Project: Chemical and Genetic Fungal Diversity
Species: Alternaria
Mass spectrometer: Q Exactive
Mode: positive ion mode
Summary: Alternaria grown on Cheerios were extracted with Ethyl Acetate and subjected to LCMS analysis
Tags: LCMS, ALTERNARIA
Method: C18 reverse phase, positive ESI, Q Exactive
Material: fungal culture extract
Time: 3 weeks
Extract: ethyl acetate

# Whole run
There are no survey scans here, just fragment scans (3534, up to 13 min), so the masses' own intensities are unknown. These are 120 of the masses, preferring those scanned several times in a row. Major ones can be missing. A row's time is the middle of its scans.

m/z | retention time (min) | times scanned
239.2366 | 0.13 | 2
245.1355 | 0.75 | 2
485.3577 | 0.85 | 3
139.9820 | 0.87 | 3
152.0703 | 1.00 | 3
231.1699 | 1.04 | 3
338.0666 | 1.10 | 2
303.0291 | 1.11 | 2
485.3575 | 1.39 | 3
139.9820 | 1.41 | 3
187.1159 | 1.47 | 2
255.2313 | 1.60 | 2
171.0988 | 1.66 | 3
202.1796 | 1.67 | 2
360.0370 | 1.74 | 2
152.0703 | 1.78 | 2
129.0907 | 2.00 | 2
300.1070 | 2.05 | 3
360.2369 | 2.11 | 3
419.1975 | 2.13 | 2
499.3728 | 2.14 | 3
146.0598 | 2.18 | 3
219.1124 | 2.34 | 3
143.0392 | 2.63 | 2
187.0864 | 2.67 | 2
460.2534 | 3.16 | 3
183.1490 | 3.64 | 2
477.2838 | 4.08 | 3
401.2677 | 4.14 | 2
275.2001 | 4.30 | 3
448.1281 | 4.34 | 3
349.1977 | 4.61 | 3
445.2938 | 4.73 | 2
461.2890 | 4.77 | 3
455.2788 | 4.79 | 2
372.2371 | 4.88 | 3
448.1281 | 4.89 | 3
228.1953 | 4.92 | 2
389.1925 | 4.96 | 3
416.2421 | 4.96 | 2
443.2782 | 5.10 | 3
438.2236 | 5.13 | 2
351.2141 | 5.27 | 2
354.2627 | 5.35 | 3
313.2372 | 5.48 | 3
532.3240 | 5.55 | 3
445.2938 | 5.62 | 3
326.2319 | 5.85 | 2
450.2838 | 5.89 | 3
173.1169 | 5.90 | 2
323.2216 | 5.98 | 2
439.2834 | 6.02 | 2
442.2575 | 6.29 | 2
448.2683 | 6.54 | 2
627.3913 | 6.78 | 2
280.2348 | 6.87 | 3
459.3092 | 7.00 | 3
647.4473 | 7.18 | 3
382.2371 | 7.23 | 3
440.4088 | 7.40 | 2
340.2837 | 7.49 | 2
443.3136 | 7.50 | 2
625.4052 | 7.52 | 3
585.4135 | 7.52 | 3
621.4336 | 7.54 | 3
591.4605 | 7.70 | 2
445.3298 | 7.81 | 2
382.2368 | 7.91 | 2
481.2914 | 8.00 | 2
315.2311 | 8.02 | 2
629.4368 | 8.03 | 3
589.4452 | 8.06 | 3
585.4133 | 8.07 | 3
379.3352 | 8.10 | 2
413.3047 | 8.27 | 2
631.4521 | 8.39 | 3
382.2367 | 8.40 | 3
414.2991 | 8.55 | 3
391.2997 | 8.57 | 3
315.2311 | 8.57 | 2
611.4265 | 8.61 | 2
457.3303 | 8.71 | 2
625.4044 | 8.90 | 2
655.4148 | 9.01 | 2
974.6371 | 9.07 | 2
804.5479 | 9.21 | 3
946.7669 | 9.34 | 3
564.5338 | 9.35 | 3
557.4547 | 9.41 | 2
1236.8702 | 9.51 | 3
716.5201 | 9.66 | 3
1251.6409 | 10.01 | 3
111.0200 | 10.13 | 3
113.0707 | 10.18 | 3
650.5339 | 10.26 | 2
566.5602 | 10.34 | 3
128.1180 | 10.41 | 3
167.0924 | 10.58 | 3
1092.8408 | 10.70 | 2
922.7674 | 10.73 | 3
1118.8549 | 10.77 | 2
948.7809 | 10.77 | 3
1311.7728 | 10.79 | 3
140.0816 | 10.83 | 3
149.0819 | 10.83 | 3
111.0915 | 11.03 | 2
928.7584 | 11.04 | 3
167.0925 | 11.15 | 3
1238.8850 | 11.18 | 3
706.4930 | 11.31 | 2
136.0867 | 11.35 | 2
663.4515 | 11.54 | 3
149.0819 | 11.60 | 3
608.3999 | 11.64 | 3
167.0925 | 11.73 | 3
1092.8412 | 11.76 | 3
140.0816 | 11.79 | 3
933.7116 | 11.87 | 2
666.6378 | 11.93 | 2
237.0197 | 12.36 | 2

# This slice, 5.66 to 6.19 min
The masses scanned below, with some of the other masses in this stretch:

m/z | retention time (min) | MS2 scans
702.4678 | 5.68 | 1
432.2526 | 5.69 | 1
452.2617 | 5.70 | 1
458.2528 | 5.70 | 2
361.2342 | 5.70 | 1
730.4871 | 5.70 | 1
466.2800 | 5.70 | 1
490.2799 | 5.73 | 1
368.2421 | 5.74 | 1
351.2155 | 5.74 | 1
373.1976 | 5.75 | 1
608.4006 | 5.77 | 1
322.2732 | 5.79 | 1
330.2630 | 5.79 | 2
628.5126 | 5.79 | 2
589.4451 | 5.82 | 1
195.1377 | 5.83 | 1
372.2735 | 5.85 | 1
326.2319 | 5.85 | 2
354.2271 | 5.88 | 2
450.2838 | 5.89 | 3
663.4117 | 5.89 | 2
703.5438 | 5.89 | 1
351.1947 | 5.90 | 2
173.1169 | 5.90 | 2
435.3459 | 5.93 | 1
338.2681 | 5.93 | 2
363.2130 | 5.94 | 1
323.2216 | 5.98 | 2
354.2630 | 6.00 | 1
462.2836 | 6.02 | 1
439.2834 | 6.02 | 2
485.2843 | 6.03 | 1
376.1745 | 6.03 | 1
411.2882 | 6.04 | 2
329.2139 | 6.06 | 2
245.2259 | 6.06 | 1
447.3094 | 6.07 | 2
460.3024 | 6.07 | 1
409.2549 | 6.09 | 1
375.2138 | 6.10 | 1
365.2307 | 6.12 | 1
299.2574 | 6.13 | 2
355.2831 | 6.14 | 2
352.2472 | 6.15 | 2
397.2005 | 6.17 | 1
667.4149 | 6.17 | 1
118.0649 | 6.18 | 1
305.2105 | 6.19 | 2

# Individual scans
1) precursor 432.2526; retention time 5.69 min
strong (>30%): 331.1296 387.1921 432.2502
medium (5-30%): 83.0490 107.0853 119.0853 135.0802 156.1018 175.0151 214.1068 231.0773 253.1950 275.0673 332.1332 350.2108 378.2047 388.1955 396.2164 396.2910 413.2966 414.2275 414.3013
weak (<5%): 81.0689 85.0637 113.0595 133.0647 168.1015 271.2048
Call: By mass alone: 156.1018 C8H14NO2+, 135.0802 C9H11O+, 119.0853 C9H11+, 107.0853 C8H11+, 83.0490 C5H7O+. No confident formula. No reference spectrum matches.

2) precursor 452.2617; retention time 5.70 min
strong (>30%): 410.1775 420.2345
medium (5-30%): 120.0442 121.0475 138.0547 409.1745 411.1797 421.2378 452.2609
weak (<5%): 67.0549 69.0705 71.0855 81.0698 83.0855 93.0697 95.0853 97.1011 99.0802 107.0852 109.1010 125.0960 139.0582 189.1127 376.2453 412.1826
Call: Ion formula probably C22H39NNaO7+.
Annotated peaks: m/z 120.0442 C7H6NO+ | m/z 138.0547 C7H8NO2+ | m/z 420.2345 C21H35NNaO6+ | m/z 452.2609 precursor

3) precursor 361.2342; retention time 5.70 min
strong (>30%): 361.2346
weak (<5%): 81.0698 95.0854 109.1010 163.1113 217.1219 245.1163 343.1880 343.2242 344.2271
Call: Composition C20H34NaO4+; not identified further.
Annotated peaks: m/z 81.0698 C6H9+ | m/z 95.0854 C7H11+ | m/z 109.1010 C8H13+ | m/z 163.1113 C11H15O+ | m/z 343.2242 C20H32NaO3+ | m/z 361.2346 precursor
Possible structures for C20H34O4 [M+Na]+ (probability): 10% 11-Deoxy-PGE1, CCCCCC(O)C=CC1CCC(=O)C1CCCCCCC(=O)O | 90% not listed

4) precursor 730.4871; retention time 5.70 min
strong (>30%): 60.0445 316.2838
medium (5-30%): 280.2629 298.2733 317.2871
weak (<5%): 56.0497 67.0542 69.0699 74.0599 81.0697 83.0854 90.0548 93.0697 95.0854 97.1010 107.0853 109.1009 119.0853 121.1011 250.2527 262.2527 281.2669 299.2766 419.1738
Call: Formula candidates: C42H68NO9+, score 0.67. If right, neutral C42H67NO9, [M+H]+. If C42H68NO9+: assigned product ions: 316.2838 C18H38NO3+, 298.2733 C18H36NO2+, 280.2629 C18H34NO+, 60.0445 C2H6NO+. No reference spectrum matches.

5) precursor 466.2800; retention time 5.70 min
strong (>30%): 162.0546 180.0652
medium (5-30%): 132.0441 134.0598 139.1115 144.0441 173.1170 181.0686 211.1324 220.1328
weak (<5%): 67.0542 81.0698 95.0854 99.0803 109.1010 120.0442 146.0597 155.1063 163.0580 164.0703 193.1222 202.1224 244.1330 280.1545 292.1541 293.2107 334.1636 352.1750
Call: Likely formula C25H39NO7 ([M+H]+, ion C25H40NO7+).
Annotated peaks: m/z 132.0441 C8H6NO+ | m/z 134.0598 C8H8NO+ | m/z 139.1115 C9H15O+ | m/z 144.0441 C9H6NO+ | m/z 146.0597 C9H8NO+ | m/z 162.0546 C9H8NO2+ | m/z 173.1170 C9H17O3+ | m/z 180.0652 C9H10NO3+ | m/z 202.1224 C13H16NO+ | m/z 211.1324 C12H19O3+ | m/z 220.1328 C13H18NO2+

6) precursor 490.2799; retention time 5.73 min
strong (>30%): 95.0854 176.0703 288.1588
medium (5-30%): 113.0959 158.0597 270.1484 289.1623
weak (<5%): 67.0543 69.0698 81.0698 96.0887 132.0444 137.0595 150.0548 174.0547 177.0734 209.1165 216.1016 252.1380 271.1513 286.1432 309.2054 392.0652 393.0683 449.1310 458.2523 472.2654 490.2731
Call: Ion formula probably C27H40NO7+.
Annotated peaks: m/z 95.0854 C7H11+ | m/z 113.0959 C7H13O+ | m/z 150.0548 C8H8NO2+ | m/z 158.0597 C10H8NO+ | m/z 176.0703 C10H10NO2+ | m/z 252.1380 C17H18NO+ | m/z 270.1484 C17H20NO2+ | m/z 288.1588 C17H22NO3+

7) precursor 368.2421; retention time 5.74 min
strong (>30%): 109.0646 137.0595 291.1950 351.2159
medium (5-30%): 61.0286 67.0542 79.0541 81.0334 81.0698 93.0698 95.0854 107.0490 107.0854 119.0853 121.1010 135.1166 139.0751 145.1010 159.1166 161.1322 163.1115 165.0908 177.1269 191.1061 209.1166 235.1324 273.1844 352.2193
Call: Composition C20H34NO5+; not identified further.
Annotated peaks: m/z 61.0286 C2H5O2+ | m/z 67.0542 C5H7+ | m/z 79.0541 C6H7+ | m/z 81.0334 C5H5O+ | m/z 81.0698 C6H9+ | m/z 93.0698 C7H9+ | m/z 95.0854 C7H11+ | m/z 107.0490 C7H7O+ | m/z 107.0854 C8H11+ | m/z 109.0646 C7H9O+ | m/z 119.0853 C9H11+ | m/z 135.1166 C10H15+ | m/z 137.0595 C8H9O2+ | m/z 139.0751 C8H11O2+ | m/z 145.1010 C11H13+ | m/z 159.1166 C12H15+ | m/z 161.1322 C12H17+ | m/z 163.1115 C11H15O+ | m/z 165.0908 C10H13O2+ | m/z 177.1269 C12H17O+ | m/z 191.1061 C12H15O2+ | m/z 209.1166 C12H17O3+ | m/z 235.1324 C14H19O3+ | m/z 273.1844 C18H25O2+ | m/z 291.1950 C18H27O3+ | m/z 351.2159 C20H31O5+

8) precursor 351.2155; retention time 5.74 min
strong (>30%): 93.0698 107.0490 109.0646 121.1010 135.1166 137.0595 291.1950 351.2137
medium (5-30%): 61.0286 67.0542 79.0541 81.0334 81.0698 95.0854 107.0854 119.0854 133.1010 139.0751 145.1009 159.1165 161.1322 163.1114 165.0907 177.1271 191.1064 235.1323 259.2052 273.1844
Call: Composition C20H31O5+; not identified further.
Annotated peaks: m/z 61.0286 C2H5O2+ | m/z 67.0542 C5H7+ | m/z 79.0541 C6H7+ | m/z 81.0334 C5H5O+ | m/z 81.0698 C6H9+ | m/z 93.0698 C7H9+ | m/z 95.0854 C7H11+ | m/z 107.0490 C7H7O+ | m/z 107.0854 C8H11+ | m/z 109.0646 C7H9O+ | m/z 119.0854 C9H11+ | m/z 133.1010 C10H13+ | m/z 135.1166 C10H15+ | m/z 137.0595 C8H9O2+ | m/z 139.0751 C8H11O2+ | m/z 145.1009 C11H13+ | m/z 159.1165 C12H15+ | m/z 161.1322 C12H17+ | m/z 163.1114 C11H15O+ | m/z 165.0907 C10H13O2+ | m/z 177.1271 C12H17O+ | m/z 191.1064 C12H15O2+ | m/z 235.1323 C14H19O3+ | m/z 259.2052 C18H27O+ | m/z 273.1844 C18H25O2+ | m/z 291.1950 C18H27O3+ | m/z 351.2137 precursor

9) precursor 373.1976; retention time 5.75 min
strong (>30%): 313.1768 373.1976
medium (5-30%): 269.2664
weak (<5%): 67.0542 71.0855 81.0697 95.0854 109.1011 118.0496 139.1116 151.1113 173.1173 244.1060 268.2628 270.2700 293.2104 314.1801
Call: Likely formula C20H30O5 ([M+Na]+, ion C20H30NaO5+).
Annotated peaks: m/z 313.1768 C18H26NaO3+ | m/z 373.1976 precursor
Possible structures for C20H30O5 [M+Na]+ (probability): 9% CCC=CCC1C(=O)C=CC1(CCCCCCCC(=O)O)OC(C)=O | 5% CCC=CCC1=C(CCCCC(CCC(=O)O)OC(C)=O)CCC1=O | 86% not listed

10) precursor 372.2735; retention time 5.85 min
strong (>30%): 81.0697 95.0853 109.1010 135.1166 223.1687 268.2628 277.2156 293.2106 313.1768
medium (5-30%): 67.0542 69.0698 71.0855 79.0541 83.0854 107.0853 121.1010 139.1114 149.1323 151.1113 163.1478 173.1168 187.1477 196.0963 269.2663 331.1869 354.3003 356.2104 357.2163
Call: Ion formula probably C20H38NO5+.
Annotated peaks: m/z 67.0542 C5H7+ | m/z 69.0698 C5H9+ | m/z 71.0855 C5H11+ | m/z 79.0541 C6H7+ | m/z 81.0697 C6H9+ | m/z 83.0854 C6H11+ | m/z 95.0853 C7H11+ | m/z 107.0853 C8H11+ | m/z 109.1010 C8H13+ | m/z 135.1166 C10H15+ | m/z 139.1114 C9H15O+ | m/z 149.1323 C11H17+ | m/z 151.1113 C10H15O+ | m/z 163.1478 C12H19+ | m/z 173.1168 C9H17O3+ | m/z 187.1477 C14H19+ | m/z 196.0963 C10H14NO3+ | m/z 223.1687 C14H23O2+ | m/z 268.2628 C17H34NO+ | m/z 277.2156 C18H29O2+ | m/z 293.2106 C18H29O3+

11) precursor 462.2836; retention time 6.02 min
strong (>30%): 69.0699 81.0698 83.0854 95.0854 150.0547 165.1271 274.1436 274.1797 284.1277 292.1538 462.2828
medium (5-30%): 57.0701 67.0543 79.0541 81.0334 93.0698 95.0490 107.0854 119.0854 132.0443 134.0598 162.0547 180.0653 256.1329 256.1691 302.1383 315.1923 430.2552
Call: Ion formula probably C26H40NO6+.
Annotated peaks: m/z 57.0701 C4H9+ | m/z 67.0543 C5H7+ | m/z 69.0699 C5H9+ | m/z 79.0541 C6H7+ | m/z 81.0334 C5H5O+ | m/z 81.0698 C6H9+ | m/z 83.0854 C6H11+ | m/z 93.0698 C7H9+ | m/z 95.0490 C6H7O+ | m/z 95.0854 C7H11+ | m/z 107.0854 C8H11+ | m/z 119.0854 C9H11+ | m/z 132.0443 C8H6NO+ | m/z 134.0598 C8H8NO+ | m/z 150.0547 C8H8NO2+ | m/z 162.0547 C9H8NO2+ | m/z 165.1271 C11H17O+ | m/z 180.0653 C9H10NO3+ | m/z 256.1329 C16H18NO2+ | m/z 256.1691 C17H22NO+ | m/z 274.1436 C16H20NO3+ | m/z 274.1797 C17H24NO2+ | m/z 292.1538 C16H22NO4+ | m/z 302.1383 C17H20NO4+ | m/z 462.2828 precursor
Possible structures for C26H39NO6 [M+H]+ (probability): 31% epothilone H1, CC(=Cc1coc(C)n1)C1CC=CCCCC(C)C(O)C(C)C(=O)C(C)(C)C(O)CC(=O)O1 | 69% not listed

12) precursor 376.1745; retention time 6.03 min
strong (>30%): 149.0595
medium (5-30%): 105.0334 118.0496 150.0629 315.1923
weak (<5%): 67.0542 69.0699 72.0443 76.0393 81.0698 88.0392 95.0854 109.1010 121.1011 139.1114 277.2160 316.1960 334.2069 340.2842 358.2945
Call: [M+NH4]+ of C20H22O6, probably Triethylene glycol dibenzoate, O=C(OCCOCCOCCOC(=O)c1ccccc1)c1ccccc1. Class: Benzene and substituted derivatives.
Annotated peaks: m/z 105.0334 C7H5O+ benzoyl | m/z 149.0595 C9H9O2+ (*CCOC(=O)c1ccccc1)
Possible structures for C20H22O6 [M+NH4]+ (probability): 86% Triethylene glycol dibenzoate, O=C(OCCOCCOCCOC(=O)c1ccccc1)c1ccccc1 | 14% not listed

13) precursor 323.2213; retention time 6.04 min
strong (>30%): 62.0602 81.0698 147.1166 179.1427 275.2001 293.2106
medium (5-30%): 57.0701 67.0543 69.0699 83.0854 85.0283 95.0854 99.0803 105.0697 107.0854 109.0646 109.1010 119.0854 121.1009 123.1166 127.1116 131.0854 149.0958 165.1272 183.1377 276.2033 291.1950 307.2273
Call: Ion formula probably C19H31O4+.
Annotated peaks: m/z 57.0701 C4H9+ | m/z 67.0543 C5H7+ | m/z 69.0699 C5H9+ | m/z 81.0698 C6H9+ | m/z 83.0854 C6H11+ | m/z 85.0283 C4H5O2+ | m/z 95.0854 C7H11+ | m/z 99.0803 C6H11O+ | m/z 105.0697 C8H9+ | m/z 107.0854 C8H11+ | m/z 109.0646 C7H9O+ | m/z 109.1010 C8H13+ | m/z 119.0854 C9H11+ | m/z 123.1166 C9H15+ | m/z 127.1116 C8H15O+ | m/z 131.0854 C10H11+ | m/z 147.1166 C11H15+ | m/z 149.0958 C10H13O+ | m/z 165.1272 C11H17O+ | m/z 179.1427 C12H19O+ | m/z 183.1377 C11H19O2+ | m/z 275.2001 C18H27O2+ | m/z 291.1950 C18H27O3+ | m/z 293.2106 C18H29O3+

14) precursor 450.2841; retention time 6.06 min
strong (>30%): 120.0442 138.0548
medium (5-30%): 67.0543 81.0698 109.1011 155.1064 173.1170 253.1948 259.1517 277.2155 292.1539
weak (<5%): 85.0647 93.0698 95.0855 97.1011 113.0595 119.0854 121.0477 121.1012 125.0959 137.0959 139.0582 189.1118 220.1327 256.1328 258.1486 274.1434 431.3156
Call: Likely formula C25H39NO6 ([M+H]+, ion C25H40NO6+).
Annotated peaks: m/z 67.0543 C5H7+ | m/z 81.0698 C6H9+ | m/z 85.0647 C5H9O+ | m/z 109.1011 C8H13+ | m/z 113.0595 C6H9O2+ | m/z 120.0442 C7H6NO+ | m/z 138.0548 C7H8NO2+ | m/z 155.1064 C9H15O2+ | m/z 173.1170 C9H17O3+ | m/z 253.1948 C19H25+ | m/z 277.2155 C18H29O2+ | m/z 292.1539 C16H22NO4+

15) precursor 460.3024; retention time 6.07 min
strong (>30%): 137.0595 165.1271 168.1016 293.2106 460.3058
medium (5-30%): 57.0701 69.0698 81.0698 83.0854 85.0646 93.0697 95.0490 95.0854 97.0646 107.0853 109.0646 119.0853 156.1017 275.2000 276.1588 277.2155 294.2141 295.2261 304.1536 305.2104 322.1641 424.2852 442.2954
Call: Ion formula probably C27H42NO5+.
Annotated peaks: m/z 57.0701 C4H9+ | m/z 69.0698 C5H9+ | m/z 81.0698 C6H9+ | m/z 83.0854 C6H11+ | m/z 85.0646 C5H9O+ | m/z 93.0697 C7H9+ | m/z 95.0490 C6H7O+ | m/z 95.0854 C7H11+ | m/z 97.0646 C6H9O+ | m/z 107.0853 C8H11+ | m/z 109.0646 C7H9O+ | m/z 119.0853 C9H11+ | m/z 137.0595 C8H9O2+ | m/z 156.1017 C8H14NO2+ | m/z 165.1271 C11H17O+ | m/z 168.1016 C9H14NO2+ | m/z 275.2000 C18H27O2+ | m/z 276.1588 C16H22NO3+ | m/z 277.2155 C18H29O2+ | m/z 293.2106 C18H29O3+ | m/z 295.2261 C18H31O3+ | m/z 304.1536 C17H22NO4+ | m/z 305.2104 C19H29O3+ | m/z 322.1641 C17H24NO5+ | m/z 424.2852 C27H38NO3+ | m/z 442.2954 C27H40NO4+ | m/z 460.3058 precursor

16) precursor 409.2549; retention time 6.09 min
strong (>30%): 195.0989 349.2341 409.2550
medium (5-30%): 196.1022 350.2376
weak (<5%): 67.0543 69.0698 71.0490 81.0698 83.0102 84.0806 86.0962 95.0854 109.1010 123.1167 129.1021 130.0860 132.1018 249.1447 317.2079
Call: Ion formula probably C21H38NaO6+. Another ion of the same compound would help confirm this.
Annotated peaks: m/z 195.0989 C9H16NaO3+ | m/z 349.2341 C19H34NaO4+ | m/z 409.2550 precursor

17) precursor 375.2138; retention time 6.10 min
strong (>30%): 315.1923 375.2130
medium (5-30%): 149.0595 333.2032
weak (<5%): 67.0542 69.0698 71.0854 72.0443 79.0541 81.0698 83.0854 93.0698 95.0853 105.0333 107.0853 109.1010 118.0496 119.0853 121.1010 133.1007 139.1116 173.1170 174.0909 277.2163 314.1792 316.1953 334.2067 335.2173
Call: Likely formula C20H32O5 ([M+Na]+, ion C20H32NaO5+).
Annotated peaks: m/z 67.0542 C5H7+ | m/z 69.0698 C5H9+ | m/z 81.0698 C6H9+ | m/z 93.0698 C7H9+ | m/z 95.0853 C7H11+ | m/z 105.0333 C7H5O+ | m/z 109.1010 C8H13+ | m/z 149.0595 C9H9O2+ | m/z 277.2163 C18H29O2+ | m/z 315.1923 C18H28NaO3+ | m/z 333.2032 C18H30NaO4+ | m/z 375.2130 precursor

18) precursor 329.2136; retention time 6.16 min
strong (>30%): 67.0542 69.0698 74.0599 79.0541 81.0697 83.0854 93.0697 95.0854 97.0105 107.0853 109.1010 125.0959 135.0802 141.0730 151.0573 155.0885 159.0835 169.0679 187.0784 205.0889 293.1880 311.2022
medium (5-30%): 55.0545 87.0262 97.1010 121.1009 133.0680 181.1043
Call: Losses from the precursor: H2O to 311.2022. By mass alone: 125.0959 C8H13O+, 109.1010 C8H13+, 107.0853 C8H11+, 97.1010 C7H13+, 95.0854 C7H11+, 93.0697 C7H9+, 83.0854 C6H11+, 81.0697 C6H9+, 79.0541 C6H7+, 74.0599 C3H8NO+, 69.0698 C5H9+, 67.0542 C5H7+, 55.0545 C4H7+. No confident formula. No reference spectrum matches.

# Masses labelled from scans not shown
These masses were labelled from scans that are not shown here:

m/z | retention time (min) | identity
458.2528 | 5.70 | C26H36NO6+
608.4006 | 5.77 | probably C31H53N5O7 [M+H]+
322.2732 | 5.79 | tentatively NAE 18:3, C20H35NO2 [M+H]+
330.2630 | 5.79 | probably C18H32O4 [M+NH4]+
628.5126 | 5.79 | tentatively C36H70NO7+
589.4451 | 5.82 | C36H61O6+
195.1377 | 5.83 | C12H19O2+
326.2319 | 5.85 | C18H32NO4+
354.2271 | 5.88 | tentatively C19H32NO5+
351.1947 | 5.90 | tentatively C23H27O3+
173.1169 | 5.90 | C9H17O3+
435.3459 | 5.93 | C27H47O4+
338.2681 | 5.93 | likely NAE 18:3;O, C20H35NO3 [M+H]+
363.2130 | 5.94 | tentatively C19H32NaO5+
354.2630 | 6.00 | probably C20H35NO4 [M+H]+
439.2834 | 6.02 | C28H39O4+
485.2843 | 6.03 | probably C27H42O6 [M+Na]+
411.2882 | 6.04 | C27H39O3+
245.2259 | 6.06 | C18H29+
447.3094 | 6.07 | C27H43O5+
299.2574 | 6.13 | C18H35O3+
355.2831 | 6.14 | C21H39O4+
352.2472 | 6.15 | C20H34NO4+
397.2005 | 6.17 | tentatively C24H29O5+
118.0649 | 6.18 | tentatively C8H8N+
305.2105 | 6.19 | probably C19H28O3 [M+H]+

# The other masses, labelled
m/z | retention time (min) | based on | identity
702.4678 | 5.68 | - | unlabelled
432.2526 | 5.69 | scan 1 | unlabelled
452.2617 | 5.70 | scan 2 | tentatively C22H39NNaO7+
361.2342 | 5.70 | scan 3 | C20H34NaO4+
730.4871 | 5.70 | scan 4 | unlabelled
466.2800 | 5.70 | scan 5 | probably C25H39NO7 [M+H]+
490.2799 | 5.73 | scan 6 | tentatively C27H40NO7+
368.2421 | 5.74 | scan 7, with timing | probably [M+NH4]+ of the molecule that gives 373.1976 (C20H30O5)
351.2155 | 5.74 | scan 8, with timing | probably [M+H]+ of the molecule that gives 373.1976 (C20H30O5)
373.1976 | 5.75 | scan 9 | probably C20H30O5 [M+Na]+
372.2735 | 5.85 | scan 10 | tentatively C20H38NO5+
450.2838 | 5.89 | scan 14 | probably C25H39NO6 [M+H]+
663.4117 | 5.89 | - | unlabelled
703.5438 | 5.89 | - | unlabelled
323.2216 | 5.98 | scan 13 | tentatively C19H31O4+
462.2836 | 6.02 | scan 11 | tentatively C26H40NO6+
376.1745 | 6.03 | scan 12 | likely Triethylene glycol dibenzoate, C20H22O6 [M+NH4]+, usually a lab contaminant
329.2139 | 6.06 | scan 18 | unlabelled
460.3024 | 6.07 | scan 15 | tentatively C27H42NO5+
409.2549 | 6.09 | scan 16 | tentatively C21H38NaO6+
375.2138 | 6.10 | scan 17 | probably C20H32O5 [M+Na]+
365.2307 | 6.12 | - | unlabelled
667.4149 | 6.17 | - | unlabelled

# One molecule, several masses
- At 5.75 min, 3 masses probably come from one molecule, C20H30O5: 373.1976 [M+Na]+, 351.2155 [M+H]+ and 368.2421 [M+NH4]+.